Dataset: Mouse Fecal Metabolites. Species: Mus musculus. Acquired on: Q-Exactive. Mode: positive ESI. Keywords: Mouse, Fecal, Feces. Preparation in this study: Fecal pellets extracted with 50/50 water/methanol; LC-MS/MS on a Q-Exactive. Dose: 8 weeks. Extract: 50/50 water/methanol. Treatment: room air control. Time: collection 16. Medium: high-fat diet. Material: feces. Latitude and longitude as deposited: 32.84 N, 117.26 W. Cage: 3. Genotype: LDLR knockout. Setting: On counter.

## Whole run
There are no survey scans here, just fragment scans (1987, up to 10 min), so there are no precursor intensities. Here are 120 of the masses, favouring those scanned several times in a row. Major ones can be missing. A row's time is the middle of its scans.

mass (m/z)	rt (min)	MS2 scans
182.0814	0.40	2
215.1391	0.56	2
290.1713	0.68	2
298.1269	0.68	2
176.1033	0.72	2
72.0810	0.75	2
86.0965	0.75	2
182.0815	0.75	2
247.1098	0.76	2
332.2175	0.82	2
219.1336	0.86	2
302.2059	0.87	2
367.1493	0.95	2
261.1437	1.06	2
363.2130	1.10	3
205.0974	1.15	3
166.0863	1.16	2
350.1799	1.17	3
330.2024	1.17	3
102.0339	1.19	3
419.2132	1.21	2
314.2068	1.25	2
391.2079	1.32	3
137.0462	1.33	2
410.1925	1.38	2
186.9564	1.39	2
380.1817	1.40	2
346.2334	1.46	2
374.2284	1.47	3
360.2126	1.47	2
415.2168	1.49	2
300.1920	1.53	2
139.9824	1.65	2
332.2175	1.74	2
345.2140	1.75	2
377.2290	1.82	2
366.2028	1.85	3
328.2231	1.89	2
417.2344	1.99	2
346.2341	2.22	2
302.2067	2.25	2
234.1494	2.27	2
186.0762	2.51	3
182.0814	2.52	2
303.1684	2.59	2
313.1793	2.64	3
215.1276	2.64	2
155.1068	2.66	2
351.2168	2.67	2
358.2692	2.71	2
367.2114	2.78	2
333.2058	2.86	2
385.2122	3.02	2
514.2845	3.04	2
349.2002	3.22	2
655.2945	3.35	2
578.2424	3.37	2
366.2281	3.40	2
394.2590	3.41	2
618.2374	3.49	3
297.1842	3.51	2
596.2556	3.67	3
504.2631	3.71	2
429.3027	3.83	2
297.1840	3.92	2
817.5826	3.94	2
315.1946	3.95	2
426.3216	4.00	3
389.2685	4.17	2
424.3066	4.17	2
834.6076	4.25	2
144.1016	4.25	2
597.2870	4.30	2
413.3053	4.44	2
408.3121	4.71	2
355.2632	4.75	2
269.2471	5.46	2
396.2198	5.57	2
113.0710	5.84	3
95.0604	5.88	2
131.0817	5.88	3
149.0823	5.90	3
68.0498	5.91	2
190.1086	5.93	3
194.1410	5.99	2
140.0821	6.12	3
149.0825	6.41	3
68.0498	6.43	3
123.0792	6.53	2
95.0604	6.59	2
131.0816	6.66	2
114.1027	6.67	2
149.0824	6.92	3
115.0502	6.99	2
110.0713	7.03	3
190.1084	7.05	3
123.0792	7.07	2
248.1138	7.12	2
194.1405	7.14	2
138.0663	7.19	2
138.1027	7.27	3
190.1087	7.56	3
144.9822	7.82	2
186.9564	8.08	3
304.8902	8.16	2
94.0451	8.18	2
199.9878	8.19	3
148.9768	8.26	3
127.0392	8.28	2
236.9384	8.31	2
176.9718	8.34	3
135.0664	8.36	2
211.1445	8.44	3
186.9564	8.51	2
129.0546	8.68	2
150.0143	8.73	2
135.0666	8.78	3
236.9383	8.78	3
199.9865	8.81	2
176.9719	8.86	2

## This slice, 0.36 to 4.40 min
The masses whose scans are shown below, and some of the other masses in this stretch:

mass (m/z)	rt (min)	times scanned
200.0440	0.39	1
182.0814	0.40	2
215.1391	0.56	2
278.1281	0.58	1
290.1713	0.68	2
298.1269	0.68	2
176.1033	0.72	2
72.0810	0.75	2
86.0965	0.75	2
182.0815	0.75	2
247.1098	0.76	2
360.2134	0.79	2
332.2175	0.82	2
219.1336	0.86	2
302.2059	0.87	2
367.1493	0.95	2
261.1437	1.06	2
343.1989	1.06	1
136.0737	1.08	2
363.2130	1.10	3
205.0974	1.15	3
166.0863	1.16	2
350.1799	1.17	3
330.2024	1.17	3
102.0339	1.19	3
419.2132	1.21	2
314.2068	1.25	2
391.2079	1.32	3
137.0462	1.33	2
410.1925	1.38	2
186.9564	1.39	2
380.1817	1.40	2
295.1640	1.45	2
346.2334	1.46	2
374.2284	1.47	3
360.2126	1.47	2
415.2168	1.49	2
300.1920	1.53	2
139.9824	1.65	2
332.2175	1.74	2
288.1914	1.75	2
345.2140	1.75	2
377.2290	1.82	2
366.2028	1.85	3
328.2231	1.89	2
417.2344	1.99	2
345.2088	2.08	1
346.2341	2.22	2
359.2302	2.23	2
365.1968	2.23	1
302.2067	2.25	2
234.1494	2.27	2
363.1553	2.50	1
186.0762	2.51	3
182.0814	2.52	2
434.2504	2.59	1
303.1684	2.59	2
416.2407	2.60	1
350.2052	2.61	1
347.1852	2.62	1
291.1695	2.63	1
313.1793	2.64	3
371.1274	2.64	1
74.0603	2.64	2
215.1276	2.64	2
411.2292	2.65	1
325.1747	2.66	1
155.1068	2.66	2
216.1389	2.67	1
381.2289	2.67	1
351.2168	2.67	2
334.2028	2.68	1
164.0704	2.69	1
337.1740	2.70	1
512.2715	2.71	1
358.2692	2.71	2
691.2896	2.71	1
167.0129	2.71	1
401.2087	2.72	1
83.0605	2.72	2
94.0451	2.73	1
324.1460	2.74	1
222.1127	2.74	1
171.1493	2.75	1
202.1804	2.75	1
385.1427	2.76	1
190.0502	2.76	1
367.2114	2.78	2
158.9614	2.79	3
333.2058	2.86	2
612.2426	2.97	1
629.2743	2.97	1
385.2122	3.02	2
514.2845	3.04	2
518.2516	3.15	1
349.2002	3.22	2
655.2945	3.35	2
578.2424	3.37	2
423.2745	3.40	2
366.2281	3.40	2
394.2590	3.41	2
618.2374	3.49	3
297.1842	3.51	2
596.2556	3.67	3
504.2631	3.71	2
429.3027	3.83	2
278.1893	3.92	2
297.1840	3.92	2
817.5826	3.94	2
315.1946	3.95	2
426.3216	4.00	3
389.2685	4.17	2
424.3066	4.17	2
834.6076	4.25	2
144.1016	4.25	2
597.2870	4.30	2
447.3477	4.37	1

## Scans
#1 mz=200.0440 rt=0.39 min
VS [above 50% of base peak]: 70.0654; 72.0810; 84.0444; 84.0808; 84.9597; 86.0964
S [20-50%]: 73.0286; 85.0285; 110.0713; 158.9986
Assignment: By mass alone: 84.0444 C4H6NO+. Formula: undetermined. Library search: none.

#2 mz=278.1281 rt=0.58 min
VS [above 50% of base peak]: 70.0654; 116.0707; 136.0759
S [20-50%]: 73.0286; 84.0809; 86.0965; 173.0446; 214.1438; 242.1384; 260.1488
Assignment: By mass alone: 116.0707 C5H10NO2+, 86.0965 C5H12N+, 84.0809 C5H10N+, 73.0286 C3H5O2+, 70.0654 C4H8N+. Formula: undetermined. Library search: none.

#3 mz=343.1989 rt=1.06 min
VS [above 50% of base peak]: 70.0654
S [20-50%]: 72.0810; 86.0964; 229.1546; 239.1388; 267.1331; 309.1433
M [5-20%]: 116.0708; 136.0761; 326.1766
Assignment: Tentatively Asn-Pro-Ile, CCC(C)C(NC(=O)C1CCCN1C(=O)C(N)CC(N)=O)C(=O)O or a related isomer (C15H26N4O5, [M+H]+). Confidence 0.52.
Peaks: 267.1331 C13H19N2O4+ (loss of C2H8N2O); 239.1388 C12H19N2O3+; 229.1546 C11H21N2O3+; 136.0761 C8H10NO+; 116.0708 C5H10NO2+; 86.0964 C5H12N+; 72.0810 C4H10N+; 70.0654 C4H8N+
Ranked candidates for C15H26N4O5 [M+H]+: Asn-Pro-Ile, CCC(C)C(NC(=O)C1CCCN1C(=O)C(N)CC(N)=O)C(=O)O (0.14); Asn-Pro-Leu, CC(C)CC(NC(=O)C1CCCN1C(=O)C(N)CC(N)=O)C(=O)O (0.08); something else (0.78)

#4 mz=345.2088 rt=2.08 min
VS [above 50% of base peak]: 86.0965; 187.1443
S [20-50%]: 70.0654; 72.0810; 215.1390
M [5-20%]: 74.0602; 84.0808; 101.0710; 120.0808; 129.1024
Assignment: By mass alone: 120.0808 C8H10N+, 101.0710 C4H9N2O+, 86.0965 C5H12N+, 84.0808 C5H10N+, 74.0602 C3H8NO+, 72.0810 C4H10N+, 70.0654 C4H8N+. Formula: undetermined. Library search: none.

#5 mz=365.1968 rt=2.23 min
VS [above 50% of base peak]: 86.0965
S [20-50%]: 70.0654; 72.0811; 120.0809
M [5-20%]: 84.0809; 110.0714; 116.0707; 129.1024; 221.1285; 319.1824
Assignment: By mass alone: 120.0809 C8H10N+, 116.0707 C5H10NO2+, 86.0965 C5H12N+, 84.0809 C5H10N+, 72.0811 C4H10N+, 70.0654 C4H8N+. Ranked ion formulas (unconfirmed): C21H25N4O2+, score 0.28. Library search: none.

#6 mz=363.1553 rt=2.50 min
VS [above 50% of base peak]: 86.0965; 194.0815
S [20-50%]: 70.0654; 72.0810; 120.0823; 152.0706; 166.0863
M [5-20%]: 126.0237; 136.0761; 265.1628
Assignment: Ion formula probably C18H23N2O6+. A better scan would help confirm this. Confidence 0.72.
Peaks: 194.0815 C10H12NO3+; 166.0863 C9H12NO2+; 152.0706 C8H10NO2+; 136.0761 C8H10NO+; 86.0965 C5H12N+; 72.0810 C4H10N+; 70.0654 C4H8N+

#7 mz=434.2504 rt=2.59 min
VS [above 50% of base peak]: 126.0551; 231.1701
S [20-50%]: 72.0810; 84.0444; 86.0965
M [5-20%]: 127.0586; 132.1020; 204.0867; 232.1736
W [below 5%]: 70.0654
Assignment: Ion C19H36N3O8+, likely [M+H]+ of C19H35N3O8; structure open. Confidence 0.88.
Peaks: 231.1701 C11H23N2O3+; 204.0867 C8H14NO5+; 132.1020 C6H14NO2+; 126.0551 C6H8NO2+; 86.0965 C5H12N+; 84.0444 C4H6NO+; 72.0810 C4H10N+; 70.0654 C4H8N+

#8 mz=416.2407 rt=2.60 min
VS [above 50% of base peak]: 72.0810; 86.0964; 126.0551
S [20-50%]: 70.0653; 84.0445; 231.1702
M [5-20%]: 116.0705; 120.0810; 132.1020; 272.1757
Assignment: Comes out with scan 7, and together they fit one molecule, C19H35N3O8, as [M+H]+ there and [M+H-H2O]+ here. So this ion is probably C19H34N3O7+.
Peaks: 272.1757 C16H22N3O+; 231.1702 C11H23N2O3+; 132.1020 C6H14NO2+; 126.0551 C6H8NO2+; 120.0810 C8H10N+; 116.0705 C5H10NO2+; 86.0964 C5H12N+; 84.0445 C4H6NO+; 72.0810 C4H10N+; 70.0653 C4H8N+

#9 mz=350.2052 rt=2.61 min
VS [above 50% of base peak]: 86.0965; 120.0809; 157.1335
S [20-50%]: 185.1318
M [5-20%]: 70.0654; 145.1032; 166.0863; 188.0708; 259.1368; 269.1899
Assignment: Ion C18H28N3O4+, likely [M+H]+ of C18H27N3O4; structure open. Confidence 0.96.
Peaks: 269.1899 C17H23N3+•; 188.0708 C11H10NO2+; 185.1318 C14H17+; 166.0863 C9H12NO2+; 157.1335 C8H17N2O+; 120.0809 C8H10N+; 86.0965 C5H12N+; 70.0654 C4H8N+
Ranked candidates for C18H27N3O4 [M+H]+: Ala-Ile-Phe, CCC(C)C(NC(=O)C(C)N)C(=O)NC(Cc1ccccc1)C(=O)O (0.08); Leu-Ala-Phe, CC(C)CC(N)C(=O)NC(C)C(=O)NC(Cc1ccccc1)C(=O)O (0.05); something else (0.87)

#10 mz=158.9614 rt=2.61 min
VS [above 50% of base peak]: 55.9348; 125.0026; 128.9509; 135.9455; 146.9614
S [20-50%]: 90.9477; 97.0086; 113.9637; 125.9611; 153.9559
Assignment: Reads as salt cluster ion. Confidence 0.80.

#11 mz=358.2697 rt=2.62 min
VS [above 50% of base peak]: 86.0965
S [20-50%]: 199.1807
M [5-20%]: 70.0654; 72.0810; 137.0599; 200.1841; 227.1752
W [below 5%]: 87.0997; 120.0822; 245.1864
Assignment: Ion C18H36N3O4+, likely [M+H]+ of C18H35N3O4; structure open. Confidence 0.96.
Peaks: 245.1864 C12H25N2O3+; 227.1752 C12H23N2O2+; 199.1807 C11H23N2O+; 137.0599 C8H9O2+; 86.0965 C5H12N+; 72.0810 C4H10N+; 70.0654 C4H8N+
Ranked candidates for C18H35N3O4 [M+H]+: Leu-leu-leu, CC(C)CC(N)C(=O)NC(CC(C)C)C(=O)NC(CC(C)C)C(=O)O (0.15); Ile-Ile-Ile, CCC(C)C(N)C(=O)NC(C(=O)NC(C(=O)O)C(C)CC)C(C)CC (0.04); something else (0.81)

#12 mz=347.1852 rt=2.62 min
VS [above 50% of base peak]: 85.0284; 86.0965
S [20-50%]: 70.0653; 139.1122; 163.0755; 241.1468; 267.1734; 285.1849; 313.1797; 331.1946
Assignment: By mass alone: 139.1122 C9H15O+, 86.0965 C5H12N+, 85.0284 C4H5O2+, 70.0653 C4H8N+. Formula: undetermined. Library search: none.

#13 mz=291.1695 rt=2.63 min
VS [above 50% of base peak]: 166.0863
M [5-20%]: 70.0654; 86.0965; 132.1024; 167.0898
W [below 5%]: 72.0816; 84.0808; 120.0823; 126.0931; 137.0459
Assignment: By mass alone: 132.1024 C6H14NO2+, 86.0965 C5H12N+, 70.0654 C4H8N+. Ranked ion formulas (unconfirmed): C16H23N2O3+, score 0.32. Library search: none.

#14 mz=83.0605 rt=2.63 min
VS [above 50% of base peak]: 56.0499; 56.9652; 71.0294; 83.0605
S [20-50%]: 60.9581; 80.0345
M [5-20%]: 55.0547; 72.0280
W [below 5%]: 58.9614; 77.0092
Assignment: Ion formula C4H7N2+; adduct and structure open. A better scan would help confirm this. Much of the strong signal is not assigned to this ion.

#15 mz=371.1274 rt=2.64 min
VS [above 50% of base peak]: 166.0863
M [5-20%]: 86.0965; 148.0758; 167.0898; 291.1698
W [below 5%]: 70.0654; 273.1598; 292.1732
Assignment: Losses from the precursor: SO3 to 291.1698. By mass alone: 86.0965 C5H12N+. Ranked ion formulas (unconfirmed): C16H23N2O6S+, score 0.36. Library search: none.

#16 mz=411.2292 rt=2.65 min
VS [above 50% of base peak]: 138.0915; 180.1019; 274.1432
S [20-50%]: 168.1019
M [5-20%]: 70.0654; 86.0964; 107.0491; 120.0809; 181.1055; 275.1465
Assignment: Ion C24H31N2O4+, likely [M+H]+ of C24H30N2O4; structure open. A better scan would help confirm this. Confidence 0.78.
Peaks: 274.1432 C16H20NO3+; 180.1019 C10H14NO2+; 168.1019 C9H14NO2+; 138.0915 C8H12NO+; 120.0809 C8H10N+; 107.0491 C7H7O+; 86.0964 C5H12N+; 70.0654 C4H8N+

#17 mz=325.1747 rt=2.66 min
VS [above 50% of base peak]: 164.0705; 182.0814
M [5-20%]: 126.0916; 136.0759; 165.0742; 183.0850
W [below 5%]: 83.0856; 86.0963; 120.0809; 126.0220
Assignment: Ranked ion formulas (unconfirmed): C16H25N2O5+, score 0.10. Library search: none.

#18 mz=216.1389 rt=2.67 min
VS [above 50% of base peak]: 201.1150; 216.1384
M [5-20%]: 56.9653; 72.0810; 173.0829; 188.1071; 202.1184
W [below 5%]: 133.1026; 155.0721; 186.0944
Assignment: Ion C14H18NO+, likely [M+H]+ of C14H17NO; structure open. Confidence 0.89.
Peaks: 216.1384 precursor; 201.1150 C13H15NO+•; 188.1071 C12H14NO+ (loss of C2H4); 72.0810 C4H10N+
Ranked candidates for C14H17NO [M+H]+: 6-methoxy-4a-methyl-1,2,3,4-tetrahydrocarbazole, COc1ccc2c(c1)C1(C)CCCCC1=N2 (0.06); 7-methoxy-9-methyl-1,2,3,4-tetrahydrocarbazole, COc1ccc2c3c(n(C)c2c1)CCCC3 (0.05); 8-methoxy-5-methyl-2,3,4,9-tetrahydro-1H-carbazole, COc1ccc(C)c2c3c([nH]c12)CCCC3 (0.05); COc1cc2c3c(c1)c(C)c(C)n3CCC2 (0.04); 8-methoxy-9-methyl-1,2,3,4-tetrahydrocarbazole, COc1cccc2c3c(n(C)c12)CCCC3 (0.04); something else (0.76)

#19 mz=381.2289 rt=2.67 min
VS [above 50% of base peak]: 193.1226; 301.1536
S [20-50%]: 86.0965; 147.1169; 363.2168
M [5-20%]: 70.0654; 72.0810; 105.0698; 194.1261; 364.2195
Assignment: By mass alone: 147.1169 C11H15+, 105.0698 C8H9+, 86.0965 C5H12N+, 72.0810 C4H10N+, 70.0654 C4H8N+. Formula: undetermined. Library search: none.

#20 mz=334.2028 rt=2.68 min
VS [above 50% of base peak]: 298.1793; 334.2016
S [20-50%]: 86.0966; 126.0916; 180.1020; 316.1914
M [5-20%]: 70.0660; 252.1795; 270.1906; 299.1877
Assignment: Ion formula probably C19H28NO4+. A better scan would help confirm this. Confidence 0.64.
Peaks: 334.2016 precursor; 316.1914 C19H26NO3+ (loss of H2O); 299.1877 C19H25NO2+•; 298.1793 C19H24NO2+ (loss of 2 H2O); 180.1020 C10H14NO2+; 126.0916 C7H12NO+; 86.0966 C5H12N+; 70.0660 C4H8N+

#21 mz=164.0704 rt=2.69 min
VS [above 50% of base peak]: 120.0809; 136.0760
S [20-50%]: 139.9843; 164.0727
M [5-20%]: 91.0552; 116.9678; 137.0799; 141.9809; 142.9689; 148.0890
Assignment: Tentatively Tyrosine, NC(Cc1ccc(O)cc1)C(=O)O or a related isomer (C9H11NO3, [M+H-H2O]+). Confidence 0.56.
Peaks: 136.0760 C8H10NO+ (loss of CO); 120.0809 C8H10N+ (loss of CO2); 91.0552 C7H7+ (loss of C2H3NO2)
Ranked candidates for C9H11NO3 [M+H-H2O]+: Tyrosine, NC(Cc1ccc(O)cc1)C(=O)O (0.07); 3-Hydroxyphenylalanine, NC(Cc1cccc(O)c1)C(=O)O (0.03); something else (0.90)

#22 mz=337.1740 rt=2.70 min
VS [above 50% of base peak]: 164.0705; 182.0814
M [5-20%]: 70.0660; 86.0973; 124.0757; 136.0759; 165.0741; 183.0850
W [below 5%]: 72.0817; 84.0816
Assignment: Ion formula probably C17H25N2O5+. A better scan would help confirm this. Confidence 0.74.
Peaks: 182.0814 C9H12NO3+; 164.0705 C9H10NO2+; 136.0759 C8H10NO+; 124.0757 C7H10NO+; 86.0973 C5H12N+; 70.0660 C4H8N+

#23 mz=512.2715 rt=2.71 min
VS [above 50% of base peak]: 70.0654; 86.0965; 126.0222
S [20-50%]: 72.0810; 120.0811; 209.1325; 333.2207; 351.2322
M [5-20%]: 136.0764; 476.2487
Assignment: Losses from the precursor: 2 H2O to 476.2487. By mass alone: 136.0764 C8H10NO+, 120.0811 C8H10N+, 86.0965 C5H12N+, 72.0810 C4H10N+, 70.0654 C4H8N+. Formula: undetermined. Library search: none.

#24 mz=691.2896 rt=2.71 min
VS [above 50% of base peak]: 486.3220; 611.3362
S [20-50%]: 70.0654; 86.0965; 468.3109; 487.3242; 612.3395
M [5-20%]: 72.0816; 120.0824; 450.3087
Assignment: Losses from the precursor: SO3 to 611.3362. By mass alone: 86.0965 C5H12N+, 72.0816 C4H10N+, 70.0654 C4H8N+. Formula: undetermined. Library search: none.

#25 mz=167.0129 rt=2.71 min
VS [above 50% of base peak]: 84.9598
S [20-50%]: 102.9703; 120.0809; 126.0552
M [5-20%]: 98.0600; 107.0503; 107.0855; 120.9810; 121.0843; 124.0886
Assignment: Probably not a sample metabolite as such: calcium adduct ion, CaC5H7N2O2+. A better scan would help confirm this. Confidence 0.84.

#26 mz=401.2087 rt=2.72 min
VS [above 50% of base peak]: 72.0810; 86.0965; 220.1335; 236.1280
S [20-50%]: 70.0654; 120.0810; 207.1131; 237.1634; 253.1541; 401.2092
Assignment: Ion C22H29N2O5+, likely [M+H]+ of C22H28N2O5; structure open. Confidence 0.87.
Peaks: 401.2092 precursor; 253.1541 C13H21N2O3+; 237.1634 C18H21+; 236.1280 C13H18NO3+; 220.1335 C13H18NO2+; 207.1131 C11H15N2O2+; 120.0810 C8H10N+; 86.0965 C5H12N+; 72.0810 C4H10N+; 70.0654 C4H8N+
Ranked candidates for C22H28N2O5 [M+H]+: O=C(CCc1ccc(O)cc1)NCCCCNC(=O)CCc1ccc(O)c(O)c1 (in silico) (0.22); something else (0.78)

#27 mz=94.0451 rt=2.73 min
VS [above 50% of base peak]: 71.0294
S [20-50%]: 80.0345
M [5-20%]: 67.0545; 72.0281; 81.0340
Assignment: Formula: undetermined. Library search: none.

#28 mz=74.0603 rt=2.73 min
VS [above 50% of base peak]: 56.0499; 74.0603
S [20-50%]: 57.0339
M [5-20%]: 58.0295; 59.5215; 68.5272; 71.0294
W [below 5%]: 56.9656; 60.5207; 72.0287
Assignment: Ion C3H8NO+, likely [M+H]+ of C3H7NO; structure open. Confidence 0.99.
Peaks: 74.0603 precursor; 58.0295 C2H4NO+ (loss of CH4); 57.0339 C3H5O+ (loss of NH3); 56.0499 C3H6N+ (loss of H2O)
Ranked candidates for C3H7NO [M+H]+: Aminoacetone, CC(=O)CN (0.27); Propanamide, CCC(N)=O (0.04); 3-Aminopropanal, NCCC=O (0.03); something else (0.66)

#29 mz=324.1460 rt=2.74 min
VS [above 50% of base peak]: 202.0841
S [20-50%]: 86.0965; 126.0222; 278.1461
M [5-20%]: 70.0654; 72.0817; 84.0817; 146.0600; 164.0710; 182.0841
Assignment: Ion C13H26NO6S+, likely [M+H]+ of C13H25NO6S; structure open. Confidence 0.80.
Peaks: 182.0841 C6H16NO3S+; 164.0710 C9H10NO2+; 146.0600 C9H8NO+; 126.0222 C2H8NO3S+; 86.0965 C5H12N+; 84.0817 C5H10N+; 72.0817 C4H10N+; 70.0654 C4H8N+
Ranked candidates for C13H25NO6S [M+H]+: O=C(O)CCCCCCCCCC(=O)NCCS(=O)(=O)O (in silico) (0.14); something else (0.86)

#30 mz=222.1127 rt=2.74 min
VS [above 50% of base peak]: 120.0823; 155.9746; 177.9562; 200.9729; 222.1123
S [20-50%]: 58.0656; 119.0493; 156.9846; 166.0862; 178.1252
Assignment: Ion C12H16NO3+, likely [M+H]+ of C12H15NO3; structure open.

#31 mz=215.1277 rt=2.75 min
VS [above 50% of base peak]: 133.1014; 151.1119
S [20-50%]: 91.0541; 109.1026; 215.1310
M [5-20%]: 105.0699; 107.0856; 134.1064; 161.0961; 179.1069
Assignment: Tentatively the lipid FA 11:2;O2 (C11H18O4, [M+H]+). Confidence 0.65.
Peaks: 179.1069 C11H15O2+ (loss of 2 H2O); 161.0961 C11H13O+ (loss of 3 H2O); 151.1119 C10H15O+ (loss of CH2O2 + H2O); 133.1014 C10H13+; 107.0856 C8H11+; 105.0699 C8H9+; 91.0541 C7H7+

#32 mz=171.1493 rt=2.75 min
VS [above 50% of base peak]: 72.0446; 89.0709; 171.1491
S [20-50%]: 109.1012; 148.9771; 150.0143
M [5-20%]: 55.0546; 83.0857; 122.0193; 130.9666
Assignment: Tentatively 3-Cyclohexyl-1,1-dimethylurea, CN(C)C(=O)NC1CCCCC1 (C9H18N2O, [M+H]+). Confidence 0.61.
Peaks: 171.1491 precursor; 109.1012 C8H13+ (loss of CH6N2O); 89.0709 C3H9N2O+ (loss of C6H10); 83.0857 C6H11+ (loss of C3H8N2O); 72.0446 C3H6NO+ (loss of C6H13N); 55.0546 C4H7+
Ranked candidates for C9H18N2O [M+H]+: 3-Cyclohexyl-1,1-dimethylurea, CN(C)C(=O)NC1CCCCC1 (0.61); something else (0.39)

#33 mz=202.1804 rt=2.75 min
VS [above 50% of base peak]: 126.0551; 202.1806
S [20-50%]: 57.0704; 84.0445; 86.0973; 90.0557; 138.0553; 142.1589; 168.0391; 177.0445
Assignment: Ion C11H24NO2+, likely [M+H]+ of C11H23NO2; structure open.

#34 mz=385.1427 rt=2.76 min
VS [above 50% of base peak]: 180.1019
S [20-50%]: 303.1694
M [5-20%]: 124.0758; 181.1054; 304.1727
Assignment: Ranked ion formulas (unconfirmed): C17H25N2O6S+, score 0.23. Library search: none.

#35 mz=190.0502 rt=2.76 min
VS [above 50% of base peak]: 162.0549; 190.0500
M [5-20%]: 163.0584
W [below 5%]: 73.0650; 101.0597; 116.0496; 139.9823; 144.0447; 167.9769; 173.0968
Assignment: Tentatively Kynurenic acid, O=C(O)c1cc(=O)c2ccccc2[nH]1 (C10H7NO3, [M+H]+). Confidence 0.54.
Peaks: 190.0500 precursor; 162.0549 C9H8NO2+ (loss of CO)
Ranked candidates for C10H7NO3 [M+H]+: Kynurenic acid, O=C(O)c1cc(=O)c2ccccc2[nH]1 (0.54); 8-hydroxy-2-quinolinecarboxylic acid, O=C(O)c1ccc2cccc(O)c2n1 (0.05); something else (0.41)

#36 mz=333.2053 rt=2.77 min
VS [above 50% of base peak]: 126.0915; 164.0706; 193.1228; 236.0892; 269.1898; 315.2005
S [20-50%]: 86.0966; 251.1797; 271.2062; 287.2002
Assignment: Losses from the precursor: CH2O2 to 287.2002, CH2O2 + H2O to 269.1898. By mass alone: 86.0966 C5H12N+. Formula: undetermined. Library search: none.

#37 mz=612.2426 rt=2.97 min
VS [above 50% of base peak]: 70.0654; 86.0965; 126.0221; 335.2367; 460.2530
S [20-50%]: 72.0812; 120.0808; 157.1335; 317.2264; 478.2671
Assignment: By mass alone: 120.0808 C8H10N+, 86.0965 C5H12N+, 72.0812 C4H10N+, 70.0654 C4H8N+. Formula: undetermined. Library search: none.

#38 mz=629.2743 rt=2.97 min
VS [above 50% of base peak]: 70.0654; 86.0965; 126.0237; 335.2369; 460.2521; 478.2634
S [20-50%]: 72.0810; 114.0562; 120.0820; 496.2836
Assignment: By mass alone: 86.0965 C5H12N+, 72.0810 C4H10N+, 70.0654 C4H8N+. Formula: undetermined. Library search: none.

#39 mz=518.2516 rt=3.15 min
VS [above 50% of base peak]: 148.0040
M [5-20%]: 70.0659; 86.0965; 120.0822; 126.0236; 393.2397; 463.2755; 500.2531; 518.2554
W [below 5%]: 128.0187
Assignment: Ion formula probably C26H41NNaO6S+. Possibly formed in the source. Confidence 0.86.
Peaks: 518.2554 precursor; 393.2397 C24H34NaO3+; 86.0965 C5H12N+; 70.0659 C4H8N+

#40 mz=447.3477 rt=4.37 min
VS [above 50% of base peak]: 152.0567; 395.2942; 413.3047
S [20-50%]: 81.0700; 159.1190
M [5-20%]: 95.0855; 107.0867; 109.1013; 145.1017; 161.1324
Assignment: Ion formula probably C28H47O4+. A better scan would help confirm this.

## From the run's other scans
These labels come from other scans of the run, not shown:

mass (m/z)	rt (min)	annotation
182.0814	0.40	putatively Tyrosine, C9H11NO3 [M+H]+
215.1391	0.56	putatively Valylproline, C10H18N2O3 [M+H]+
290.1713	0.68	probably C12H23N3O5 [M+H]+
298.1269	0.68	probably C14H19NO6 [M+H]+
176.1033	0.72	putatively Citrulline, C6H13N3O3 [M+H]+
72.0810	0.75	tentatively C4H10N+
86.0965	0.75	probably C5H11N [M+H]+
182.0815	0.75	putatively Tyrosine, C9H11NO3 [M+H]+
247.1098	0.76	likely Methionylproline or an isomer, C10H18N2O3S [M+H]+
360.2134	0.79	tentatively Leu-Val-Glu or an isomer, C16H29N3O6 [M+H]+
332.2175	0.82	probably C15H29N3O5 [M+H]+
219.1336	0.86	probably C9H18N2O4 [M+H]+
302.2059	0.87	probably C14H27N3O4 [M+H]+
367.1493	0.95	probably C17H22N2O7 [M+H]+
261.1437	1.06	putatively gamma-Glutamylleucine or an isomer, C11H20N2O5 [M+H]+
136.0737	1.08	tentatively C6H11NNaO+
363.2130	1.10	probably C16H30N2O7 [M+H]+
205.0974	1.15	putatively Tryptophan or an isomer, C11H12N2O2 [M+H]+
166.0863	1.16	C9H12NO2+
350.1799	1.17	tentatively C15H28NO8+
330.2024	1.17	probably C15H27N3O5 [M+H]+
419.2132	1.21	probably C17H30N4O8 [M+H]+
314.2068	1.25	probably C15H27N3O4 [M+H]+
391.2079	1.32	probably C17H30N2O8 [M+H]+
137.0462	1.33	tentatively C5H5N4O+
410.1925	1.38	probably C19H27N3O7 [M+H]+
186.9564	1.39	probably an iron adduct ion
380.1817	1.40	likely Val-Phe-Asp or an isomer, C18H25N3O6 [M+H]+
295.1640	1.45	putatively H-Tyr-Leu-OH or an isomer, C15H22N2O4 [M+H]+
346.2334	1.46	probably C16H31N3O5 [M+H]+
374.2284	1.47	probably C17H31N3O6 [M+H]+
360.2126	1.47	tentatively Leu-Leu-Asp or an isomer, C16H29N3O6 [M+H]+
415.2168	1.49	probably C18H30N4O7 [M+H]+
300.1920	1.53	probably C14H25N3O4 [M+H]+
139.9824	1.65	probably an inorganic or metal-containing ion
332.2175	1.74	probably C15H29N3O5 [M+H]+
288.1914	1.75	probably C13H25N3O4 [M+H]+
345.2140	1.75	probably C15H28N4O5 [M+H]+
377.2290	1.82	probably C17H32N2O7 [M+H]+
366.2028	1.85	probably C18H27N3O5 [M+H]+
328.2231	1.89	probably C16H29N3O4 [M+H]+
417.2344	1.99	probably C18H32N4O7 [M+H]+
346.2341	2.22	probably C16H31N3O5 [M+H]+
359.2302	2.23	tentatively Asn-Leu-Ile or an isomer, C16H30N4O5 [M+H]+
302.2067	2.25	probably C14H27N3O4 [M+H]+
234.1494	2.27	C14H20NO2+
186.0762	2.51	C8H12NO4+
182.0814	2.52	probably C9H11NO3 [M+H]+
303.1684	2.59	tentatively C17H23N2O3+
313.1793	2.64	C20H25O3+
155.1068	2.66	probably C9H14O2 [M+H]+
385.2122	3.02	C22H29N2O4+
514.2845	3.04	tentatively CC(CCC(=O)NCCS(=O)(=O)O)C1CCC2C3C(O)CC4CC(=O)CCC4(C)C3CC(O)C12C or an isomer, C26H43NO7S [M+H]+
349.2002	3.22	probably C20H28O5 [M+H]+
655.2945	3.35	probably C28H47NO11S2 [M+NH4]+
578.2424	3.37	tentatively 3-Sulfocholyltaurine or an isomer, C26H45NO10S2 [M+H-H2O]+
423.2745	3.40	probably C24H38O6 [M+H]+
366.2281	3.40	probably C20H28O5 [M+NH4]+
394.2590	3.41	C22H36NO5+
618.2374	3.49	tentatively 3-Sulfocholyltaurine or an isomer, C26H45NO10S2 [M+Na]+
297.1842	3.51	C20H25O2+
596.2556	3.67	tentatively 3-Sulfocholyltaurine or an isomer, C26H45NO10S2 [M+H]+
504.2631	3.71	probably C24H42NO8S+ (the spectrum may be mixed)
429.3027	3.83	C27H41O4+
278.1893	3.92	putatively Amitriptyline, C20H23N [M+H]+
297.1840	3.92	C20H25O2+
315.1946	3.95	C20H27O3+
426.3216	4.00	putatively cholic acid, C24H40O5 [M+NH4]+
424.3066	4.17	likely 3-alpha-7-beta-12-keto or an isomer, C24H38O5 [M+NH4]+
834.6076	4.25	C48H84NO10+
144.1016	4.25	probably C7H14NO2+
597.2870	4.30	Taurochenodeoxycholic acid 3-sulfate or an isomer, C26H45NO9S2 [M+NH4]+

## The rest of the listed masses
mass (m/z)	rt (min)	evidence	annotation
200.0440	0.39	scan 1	not assigned
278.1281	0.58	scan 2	not assigned
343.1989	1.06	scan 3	tentatively Asn-Pro-Ile or an isomer, C15H26N4O5 [M+H]+
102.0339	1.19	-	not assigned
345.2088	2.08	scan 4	not assigned
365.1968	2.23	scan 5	not assigned
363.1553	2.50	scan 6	tentatively C18H23N2O6+
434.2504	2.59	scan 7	probably C19H35N3O8 [M+H]+
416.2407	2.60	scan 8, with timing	probably [M+H-H2O]+ of the molecule that gives 434.2504 (C19H35N3O8)
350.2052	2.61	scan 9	probably C18H27N3O4 [M+H]+
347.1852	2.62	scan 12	not assigned
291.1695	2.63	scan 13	not assigned
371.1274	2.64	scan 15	not assigned
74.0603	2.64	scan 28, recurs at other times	probably C3H7NO [M+H]+ (perhaps background, or a peak's tail)
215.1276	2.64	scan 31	tentatively FA 11:2;O2, C11H18O4 [M+H]+
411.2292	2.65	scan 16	probably C24H30N2O4 [M+H]+
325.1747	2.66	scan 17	not assigned
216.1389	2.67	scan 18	probably C14H17NO [M+H]+
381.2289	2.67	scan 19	not assigned
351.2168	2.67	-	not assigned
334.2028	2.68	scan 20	tentatively C19H28NO4+
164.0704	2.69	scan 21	tentatively Tyrosine or an isomer, C9H11NO3 [M+H-H2O]+
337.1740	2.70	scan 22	tentatively C17H25N2O5+
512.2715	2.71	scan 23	not assigned
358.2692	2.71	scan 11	probably C18H35N3O4 [M+H]+
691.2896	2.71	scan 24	not assigned
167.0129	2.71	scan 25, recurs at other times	probably a calcium adduct ion (perhaps background, or a peak's tail)
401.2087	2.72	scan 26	probably C22H28N2O5 [M+H]+
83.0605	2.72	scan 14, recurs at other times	probably C4H7N2+ (the spectrum may be mixed) (perhaps background, or a peak's tail)
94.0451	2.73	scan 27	not assigned
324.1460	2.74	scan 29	probably C13H25NO6S [M+H]+
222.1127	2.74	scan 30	probably C12H15NO3 [M+H]+
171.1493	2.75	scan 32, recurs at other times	tentatively 3-Cyclohexyl-1,1-dimethylurea, C9H18N2O [M+H]+ (perhaps background, or a peak's tail)
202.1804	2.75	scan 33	probably C11H23NO2 [M+H]+
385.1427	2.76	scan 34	not assigned
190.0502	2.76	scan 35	tentatively Kynurenic acid, C10H7NO3 [M+H]+
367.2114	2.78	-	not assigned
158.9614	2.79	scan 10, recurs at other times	probably a salt cluster ion (perhaps background, or a peak's tail)
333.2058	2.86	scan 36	not assigned
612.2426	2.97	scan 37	not assigned
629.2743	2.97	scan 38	not assigned
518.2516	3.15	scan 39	tentatively C26H41NNaO6S+
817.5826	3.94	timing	probably [2M+H]+ of the molecule that gives 426.3216 (putatively cholic acid)
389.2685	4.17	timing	probably [M+H-H2O]+ of the molecule that gives 424.3066 (likely 3-alpha-7-beta-12-keto or an isomer)
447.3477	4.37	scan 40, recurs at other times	tentatively C28H47O4+ (perhaps background, or a peak's tail)

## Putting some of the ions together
- At 2.59 min, 2 masses probably come from one molecule, C19H35N3O8: 434.2504 [M+H]+ and 416.2407 [M+H-H2O]+.
- At 4.00 min, 2 masses probably come from one molecule, putatively cholic acid (C24H40O5): 426.3216 [M+NH4]+ and 817.5826 [2M+H]+.
- At 4.17 min, 2 masses probably come from one molecule, likely 3-alpha-7-beta-12-keto or an isomer (C24H38O5): 424.3066 [M+NH4]+ and 389.2685 [M+H-H2O]+.